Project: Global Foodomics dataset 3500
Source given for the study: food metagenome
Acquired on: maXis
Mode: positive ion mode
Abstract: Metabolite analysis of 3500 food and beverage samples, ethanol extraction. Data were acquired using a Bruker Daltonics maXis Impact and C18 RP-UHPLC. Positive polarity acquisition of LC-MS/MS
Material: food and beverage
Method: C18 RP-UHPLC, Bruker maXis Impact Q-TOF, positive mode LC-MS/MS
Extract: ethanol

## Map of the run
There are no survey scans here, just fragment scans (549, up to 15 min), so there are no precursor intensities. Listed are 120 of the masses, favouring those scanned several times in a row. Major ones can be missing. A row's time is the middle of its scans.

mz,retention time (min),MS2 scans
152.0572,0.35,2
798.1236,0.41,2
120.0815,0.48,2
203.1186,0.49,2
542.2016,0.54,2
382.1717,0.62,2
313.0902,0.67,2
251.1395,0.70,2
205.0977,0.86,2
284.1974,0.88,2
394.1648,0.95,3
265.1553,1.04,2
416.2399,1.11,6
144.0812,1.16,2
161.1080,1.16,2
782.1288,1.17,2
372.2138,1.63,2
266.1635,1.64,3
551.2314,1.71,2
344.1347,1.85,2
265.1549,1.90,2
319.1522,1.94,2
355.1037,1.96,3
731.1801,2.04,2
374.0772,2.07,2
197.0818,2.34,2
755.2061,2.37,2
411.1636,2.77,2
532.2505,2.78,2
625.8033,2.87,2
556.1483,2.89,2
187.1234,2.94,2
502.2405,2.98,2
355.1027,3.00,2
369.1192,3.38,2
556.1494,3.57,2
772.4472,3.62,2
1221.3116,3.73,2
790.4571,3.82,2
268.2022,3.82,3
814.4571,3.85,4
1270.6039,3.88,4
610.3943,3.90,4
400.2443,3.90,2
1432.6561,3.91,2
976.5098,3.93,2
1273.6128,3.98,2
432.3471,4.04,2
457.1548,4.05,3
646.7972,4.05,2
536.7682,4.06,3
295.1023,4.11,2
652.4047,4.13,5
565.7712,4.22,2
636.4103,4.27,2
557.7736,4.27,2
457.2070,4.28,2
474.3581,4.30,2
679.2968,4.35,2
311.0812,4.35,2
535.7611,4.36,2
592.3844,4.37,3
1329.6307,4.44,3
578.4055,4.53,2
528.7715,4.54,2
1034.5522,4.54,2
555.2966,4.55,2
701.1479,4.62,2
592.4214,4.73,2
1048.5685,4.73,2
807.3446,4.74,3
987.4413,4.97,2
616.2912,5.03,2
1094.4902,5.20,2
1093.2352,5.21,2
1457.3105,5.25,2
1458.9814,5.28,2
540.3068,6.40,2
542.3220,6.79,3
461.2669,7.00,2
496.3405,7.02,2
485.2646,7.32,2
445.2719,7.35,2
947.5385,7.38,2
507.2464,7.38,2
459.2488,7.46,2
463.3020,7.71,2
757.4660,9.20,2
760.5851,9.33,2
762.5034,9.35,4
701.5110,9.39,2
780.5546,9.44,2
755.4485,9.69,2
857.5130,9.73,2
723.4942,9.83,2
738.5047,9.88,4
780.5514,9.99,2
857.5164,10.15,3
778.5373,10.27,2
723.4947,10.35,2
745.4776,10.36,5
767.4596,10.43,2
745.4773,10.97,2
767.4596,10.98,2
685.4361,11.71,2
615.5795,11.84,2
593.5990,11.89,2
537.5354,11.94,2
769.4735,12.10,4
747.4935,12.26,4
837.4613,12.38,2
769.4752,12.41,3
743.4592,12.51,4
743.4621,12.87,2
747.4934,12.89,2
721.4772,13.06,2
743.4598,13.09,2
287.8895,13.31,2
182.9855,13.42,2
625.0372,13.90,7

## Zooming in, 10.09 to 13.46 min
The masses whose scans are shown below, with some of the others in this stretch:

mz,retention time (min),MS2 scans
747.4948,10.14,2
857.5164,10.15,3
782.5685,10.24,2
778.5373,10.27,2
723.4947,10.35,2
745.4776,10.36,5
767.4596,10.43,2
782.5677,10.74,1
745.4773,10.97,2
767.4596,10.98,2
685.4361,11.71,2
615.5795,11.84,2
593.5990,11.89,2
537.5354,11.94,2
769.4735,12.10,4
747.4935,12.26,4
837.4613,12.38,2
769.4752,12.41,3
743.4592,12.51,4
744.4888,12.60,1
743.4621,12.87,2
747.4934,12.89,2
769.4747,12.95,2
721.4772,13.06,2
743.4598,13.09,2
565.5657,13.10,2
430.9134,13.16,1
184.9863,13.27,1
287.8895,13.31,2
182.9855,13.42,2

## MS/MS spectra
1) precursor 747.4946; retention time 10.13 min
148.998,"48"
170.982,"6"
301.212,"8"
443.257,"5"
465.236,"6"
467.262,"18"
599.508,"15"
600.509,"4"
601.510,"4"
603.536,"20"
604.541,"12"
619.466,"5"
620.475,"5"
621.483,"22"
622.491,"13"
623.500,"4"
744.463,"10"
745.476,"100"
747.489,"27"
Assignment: Ion formula C41H73NaO8P+; adduct and structure open.

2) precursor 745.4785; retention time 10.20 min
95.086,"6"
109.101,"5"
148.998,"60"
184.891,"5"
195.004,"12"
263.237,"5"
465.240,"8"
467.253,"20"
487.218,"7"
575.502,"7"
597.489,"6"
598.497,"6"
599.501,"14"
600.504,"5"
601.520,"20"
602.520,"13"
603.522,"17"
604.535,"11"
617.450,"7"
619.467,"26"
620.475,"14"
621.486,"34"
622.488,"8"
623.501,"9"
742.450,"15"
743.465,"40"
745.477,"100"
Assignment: Likely formula C41H71O8P ([M+Na]+, ion C41H71NaO8P+). Class: Glycerophospholipids. A better scan would help confirm this.
Peaks: 745.477: C41H71NaO8P+ (precursor); 623.501: C39H68NaO4+; 621.486: C39H66NaO4+; 467.253: C23H41NaO6P+; 195.004: C3H9NaO6P+; 148.998: C2H7NaO4P+; 109.101: C8H13+; 95.086: C7H11+

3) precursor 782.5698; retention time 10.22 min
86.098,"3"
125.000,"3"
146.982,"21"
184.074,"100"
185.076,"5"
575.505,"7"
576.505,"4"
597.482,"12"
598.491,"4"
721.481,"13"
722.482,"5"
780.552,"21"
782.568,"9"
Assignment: Tentative composition C44H81NO8P+. Class: Glycerophospholipids.
Peaks: 782.568: C44H81NO8P+ (precursor); 575.505: C37H67O4+; 184.074: C5H15NO4P+

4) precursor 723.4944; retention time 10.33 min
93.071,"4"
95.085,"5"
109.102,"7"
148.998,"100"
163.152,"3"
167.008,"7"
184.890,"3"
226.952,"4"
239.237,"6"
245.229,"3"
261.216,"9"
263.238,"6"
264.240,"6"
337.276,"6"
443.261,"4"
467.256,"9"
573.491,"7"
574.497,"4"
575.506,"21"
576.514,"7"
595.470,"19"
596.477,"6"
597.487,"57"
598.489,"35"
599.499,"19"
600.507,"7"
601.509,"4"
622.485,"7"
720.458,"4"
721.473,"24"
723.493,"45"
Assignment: Appears at about the same time as scan 2, and the two masses fit one molecule, C41H71O8P, as [M+Na]+ there and [M+H]+ here. From this scan alone: [M+Na]+ of C39H73O8P; a weak lead is CCCCCC=CCC=CCCCCCCCC(=O)OCC(COP(=O)(O)OCC)OC(=O)CCCCCCCCCCCCCCC or something close to it. Class: Glycerophospholipids.
Peaks: 723.493: C39H73NaO8P+ (precursor); 599.499: C37H68NaO4+; 467.256: C23H41NaO6P+; 337.276: C21H37O3+; 263.238: C18H31O+; 239.237: C16H31O+; 167.008: C2H9NaO5P+; 148.998: C2H7NaO4P+; 109.102: C8H13+; 95.085: C7H11+; 93.071: C7H9+

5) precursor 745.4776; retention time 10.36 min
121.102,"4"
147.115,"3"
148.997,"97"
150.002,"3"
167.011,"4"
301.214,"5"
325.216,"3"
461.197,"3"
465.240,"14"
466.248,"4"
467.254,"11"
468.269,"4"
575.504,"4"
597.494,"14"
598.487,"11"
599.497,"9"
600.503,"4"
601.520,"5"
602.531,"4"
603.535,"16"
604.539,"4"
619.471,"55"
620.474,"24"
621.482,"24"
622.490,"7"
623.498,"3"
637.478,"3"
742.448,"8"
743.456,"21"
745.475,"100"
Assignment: Elutes with scan 4, and the two masses fit one molecule, C39H73O8P, as [M+Na]+ there and [M+2Na-H]+ here. Without that clue: Likely formula C41H71O8P ([M+Na]+, ion C41H71NaO8P+). Class: Glycerophospholipids. A better scan would help confirm this.
Peaks: 745.475: C41H71NaO8P+ (precursor); 603.535: C39H71O4+; 597.494: C39H65O4+; 467.254: C23H41NaO6P+; 301.214: C18H30NaO2+; 148.997: C2H7NaO4P+; 121.102: C9H13+

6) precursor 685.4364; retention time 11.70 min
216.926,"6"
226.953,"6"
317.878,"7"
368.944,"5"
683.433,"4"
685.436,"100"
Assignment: Ion formula C42H63NaO4P+; adduct and structure open. Another ion of the same compound would help confirm this.

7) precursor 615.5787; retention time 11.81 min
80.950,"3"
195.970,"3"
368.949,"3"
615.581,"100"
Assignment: Reads as inorganic or metal-containing ion. A better scan would help confirm this.

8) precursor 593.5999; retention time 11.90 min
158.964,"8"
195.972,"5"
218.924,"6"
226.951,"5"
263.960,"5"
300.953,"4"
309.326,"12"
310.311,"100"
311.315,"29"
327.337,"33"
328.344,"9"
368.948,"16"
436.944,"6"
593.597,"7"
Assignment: Likely CCCCCCCCCCCCCCCCCC(=O)NCCNC(=O)CCCCCCCCCCCCCCCCC or a close isomer (C38H76N2O2, [M+H]+). Class: Fatty Acyls.
Peaks: 593.597: C38H77N2O2+ (precursor); 327.337: C20H43N2O+; 310.311: C20H40NO+; 309.326: C20H41N2+

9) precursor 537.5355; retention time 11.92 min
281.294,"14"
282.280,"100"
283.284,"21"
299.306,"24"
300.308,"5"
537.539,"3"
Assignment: [M+H]+ of C34H68N2O2; a weak lead is N-[2-(hexadecanoylamino)ethyl]hexadecanamide, CCCCCCCCCCCCCCCC(=O)NCCNC(=O)CCCCCCCCCCCCCCC or something close to it. Class: Fatty Acyls.
Peaks: 537.539: C34H69N2O2+ (precursor); 299.306: C18H39N2O+; 282.280: C18H36NO+; 281.294: C18H37N2+

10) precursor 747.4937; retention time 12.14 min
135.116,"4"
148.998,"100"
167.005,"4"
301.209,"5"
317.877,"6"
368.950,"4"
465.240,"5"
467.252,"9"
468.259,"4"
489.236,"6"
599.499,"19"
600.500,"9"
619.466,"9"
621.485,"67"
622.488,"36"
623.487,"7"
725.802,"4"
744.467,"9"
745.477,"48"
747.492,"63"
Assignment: Likely formula C41H73O8P ([M+Na]+, ion C41H73NaO8P+). Class: Glycerophospholipids.
Peaks: 747.492: C41H73NaO8P+ (precursor); 489.236: C25H39NaO6P+; 467.252: C23H41NaO6P+; 148.998: C2H7NaO4P+
Chance of each structure for C41H73O8P [M+Na]+: CCC=CCC=CCC=CCCCCCCCC(=O)OC(COC(=O)CCCCCCCC=CCCCCCCCC)COP(=O)(O)OCC 0.24; CCCC=CCC=CCCCCCCCC(=O)OCC(COP(=O)(O)OCC)OC(=O)CCCCCCCCCC=CCC=CCCCCC 0.07; something else 0.69

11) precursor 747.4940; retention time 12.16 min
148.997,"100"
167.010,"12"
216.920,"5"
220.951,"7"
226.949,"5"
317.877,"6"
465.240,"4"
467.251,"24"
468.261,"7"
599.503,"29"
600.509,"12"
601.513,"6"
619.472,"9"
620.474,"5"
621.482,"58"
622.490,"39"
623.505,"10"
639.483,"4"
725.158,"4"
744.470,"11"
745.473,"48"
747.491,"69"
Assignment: [M+Na]+ of C41H73O8P; a weak lead is CCCCCC=CCC=CCCCCCCCC(=O)OCC(COP(=O)(O)OCC)OC(=O)CCCCCCCC=CCC=CCCCCC or something close to it. Class: Glycerophospholipids.
Peaks: 747.491: C41H73NaO8P+ (precursor); 623.505: C39H68NaO4+; 148.997: C2H7NaO4P+

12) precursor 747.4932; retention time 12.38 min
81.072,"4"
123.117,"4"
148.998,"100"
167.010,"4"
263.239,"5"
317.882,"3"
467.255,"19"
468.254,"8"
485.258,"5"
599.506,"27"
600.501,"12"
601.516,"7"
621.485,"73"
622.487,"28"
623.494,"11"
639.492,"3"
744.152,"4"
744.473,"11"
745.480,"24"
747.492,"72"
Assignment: [M+Na]+ of C41H73O8P; a weak lead is CCCCCC=CCC=CCCCCCCCC(=O)OCC(COP(=O)(O)OCC)OC(=O)CCCCCCCC=CCC=CCCCCC or something close to it. Class: Glycerophospholipids.
Peaks: 747.492: C41H73NaO8P+ (precursor); 263.239: C18H31O+; 148.998: C2H7NaO4P+

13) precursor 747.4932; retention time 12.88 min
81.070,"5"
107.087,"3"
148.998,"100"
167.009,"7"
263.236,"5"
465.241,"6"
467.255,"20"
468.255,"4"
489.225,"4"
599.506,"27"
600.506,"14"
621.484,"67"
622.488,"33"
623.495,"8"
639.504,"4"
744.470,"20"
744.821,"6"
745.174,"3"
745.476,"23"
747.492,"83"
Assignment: [M+Na]+ of C41H73O8P; a weak lead is CCCCCC=CCC=CCCCCCCCC(=O)OCC(COP(=O)(O)OCC)OC(=O)CCCCCCCC=CCC=CCCCCC or something close to it. Class: Glycerophospholipids.
Peaks: 747.492: C41H73NaO8P+ (precursor); 639.504: C41H67O5+; 263.236: C16H32NaO+; 167.009: C2H9NaO5P+; 148.998: C2H7NaO4P+; 81.070: C6H9+

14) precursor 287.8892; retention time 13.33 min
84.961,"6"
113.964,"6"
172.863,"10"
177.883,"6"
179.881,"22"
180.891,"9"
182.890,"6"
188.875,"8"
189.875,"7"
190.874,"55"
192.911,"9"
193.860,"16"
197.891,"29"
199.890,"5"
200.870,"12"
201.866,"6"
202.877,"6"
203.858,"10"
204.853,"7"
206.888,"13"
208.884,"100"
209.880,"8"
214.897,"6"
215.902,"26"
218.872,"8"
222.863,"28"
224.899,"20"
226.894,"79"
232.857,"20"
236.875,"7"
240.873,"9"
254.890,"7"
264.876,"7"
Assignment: Reads as inorganic or metal-containing ion.

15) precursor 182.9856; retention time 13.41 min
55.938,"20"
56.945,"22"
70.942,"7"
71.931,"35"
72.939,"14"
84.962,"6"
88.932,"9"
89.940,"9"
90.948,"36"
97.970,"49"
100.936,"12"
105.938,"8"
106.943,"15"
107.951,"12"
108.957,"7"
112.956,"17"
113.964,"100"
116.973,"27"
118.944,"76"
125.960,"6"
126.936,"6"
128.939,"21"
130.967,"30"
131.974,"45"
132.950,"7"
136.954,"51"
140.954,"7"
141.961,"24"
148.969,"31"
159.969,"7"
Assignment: Reads as inorganic or metal-containing ion.

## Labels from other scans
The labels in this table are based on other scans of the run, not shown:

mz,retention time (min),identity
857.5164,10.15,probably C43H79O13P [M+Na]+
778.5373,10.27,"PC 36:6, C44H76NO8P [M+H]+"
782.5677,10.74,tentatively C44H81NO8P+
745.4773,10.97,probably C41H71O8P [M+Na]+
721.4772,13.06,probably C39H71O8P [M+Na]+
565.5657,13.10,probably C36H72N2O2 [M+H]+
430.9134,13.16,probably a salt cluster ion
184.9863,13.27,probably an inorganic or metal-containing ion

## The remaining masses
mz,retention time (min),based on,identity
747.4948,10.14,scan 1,probably C41H73NaO8P+
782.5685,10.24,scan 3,tentatively C44H81NO8P+
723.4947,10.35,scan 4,"tentatively CCCCCC=CCC=CCCCCCCCC(=O)OCC(COP(=O)(O)OCC)OC(=O)CCCCCCCCCCCCCCC or an isomer, C39H73O8P [M+Na]+"
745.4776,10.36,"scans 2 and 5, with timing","probably C41H71O8P [M+Na]+, though it may just be [M+2Na-H]+ of the molecule that gives 723.4947 (C39H73O8P)"
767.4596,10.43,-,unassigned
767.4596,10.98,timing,probably [M+2Na-H]+ of the molecule that gives 745.4773 (C41H71O8P)
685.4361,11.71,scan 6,probably C42H63NaO4P+
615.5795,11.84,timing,"probably [M+Na]+ of the molecule that gives 593.5990 (C38H76N2O2), usually a lab contaminant"
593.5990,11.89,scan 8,"likely CCCCCCCCCCCCCCCCCC(=O)NCCNC(=O)CCCCCCCCCCCCCCCCC or an isomer, C38H76N2O2 [M+H]+, usually a lab contaminant"
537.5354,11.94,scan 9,"tentatively N-[2-(hexadecanoylamino)ethyl]hexadecanamide or an isomer, C34H68N2O2 [M+H]+, usually a lab contaminant"
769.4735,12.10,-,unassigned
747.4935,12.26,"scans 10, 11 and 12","tentatively CCCCCC=CCC=CCCCCCCCC(=O)OCC(COP(=O)(O)OCC)OC(=O)CCCCCCCC=CCC=CCCCCC or an isomer, C41H73O8P [M+Na]+"
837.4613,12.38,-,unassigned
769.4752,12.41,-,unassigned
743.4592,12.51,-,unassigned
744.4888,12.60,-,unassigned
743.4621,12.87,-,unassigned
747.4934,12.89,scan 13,"tentatively CCCCCC=CCC=CCCCCCCCC(=O)OCC(COP(=O)(O)OCC)OC(=O)CCCCCCCC=CCC=CCCCCC or an isomer, C41H73O8P [M+Na]+"
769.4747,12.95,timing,probably [M+2Na-H]+ of the molecule that gives 747.4934 (C41H73O8P)
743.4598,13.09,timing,probably [M+2Na-H]+ of the molecule that gives 721.4772 (C39H71O8P)
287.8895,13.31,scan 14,probably an inorganic or metal-containing ion
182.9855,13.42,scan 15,probably an inorganic or metal-containing ion

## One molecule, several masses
- At 10.97 min, 2 masses probably come from one molecule, C41H71O8P: 745.4773 [M+Na]+ and 767.4596 [M+2Na-H]+.
- At 11.89 min, 2 masses probably come from one molecule, likely CCCCCCCCCCCCCCCCCC(=O)NCCNC(=O)CCCCCCCCCCCCCCCCC or an isomer (C38H76N2O2), usually a lab contaminant: 593.5990 [M+H]+ and 615.5795 [M+Na]+.
- At 12.89 min, 2 masses probably come from one molecule, tentatively CCCCCC=CCC=CCCCCCCCC(=O)OCC(COP(=O)(O)OCC)OC(=O)CCCCCCCC=CCC=CCCCCC or an isomer (C41H73O8P): 747.4934 [M+Na]+ and 769.4747 [M+2Na-H]+.
- At 13.06 min, 2 masses probably come from one molecule, C39H71O8P: 721.4772 [M+Na]+ and 743.4598 [M+2Na-H]+.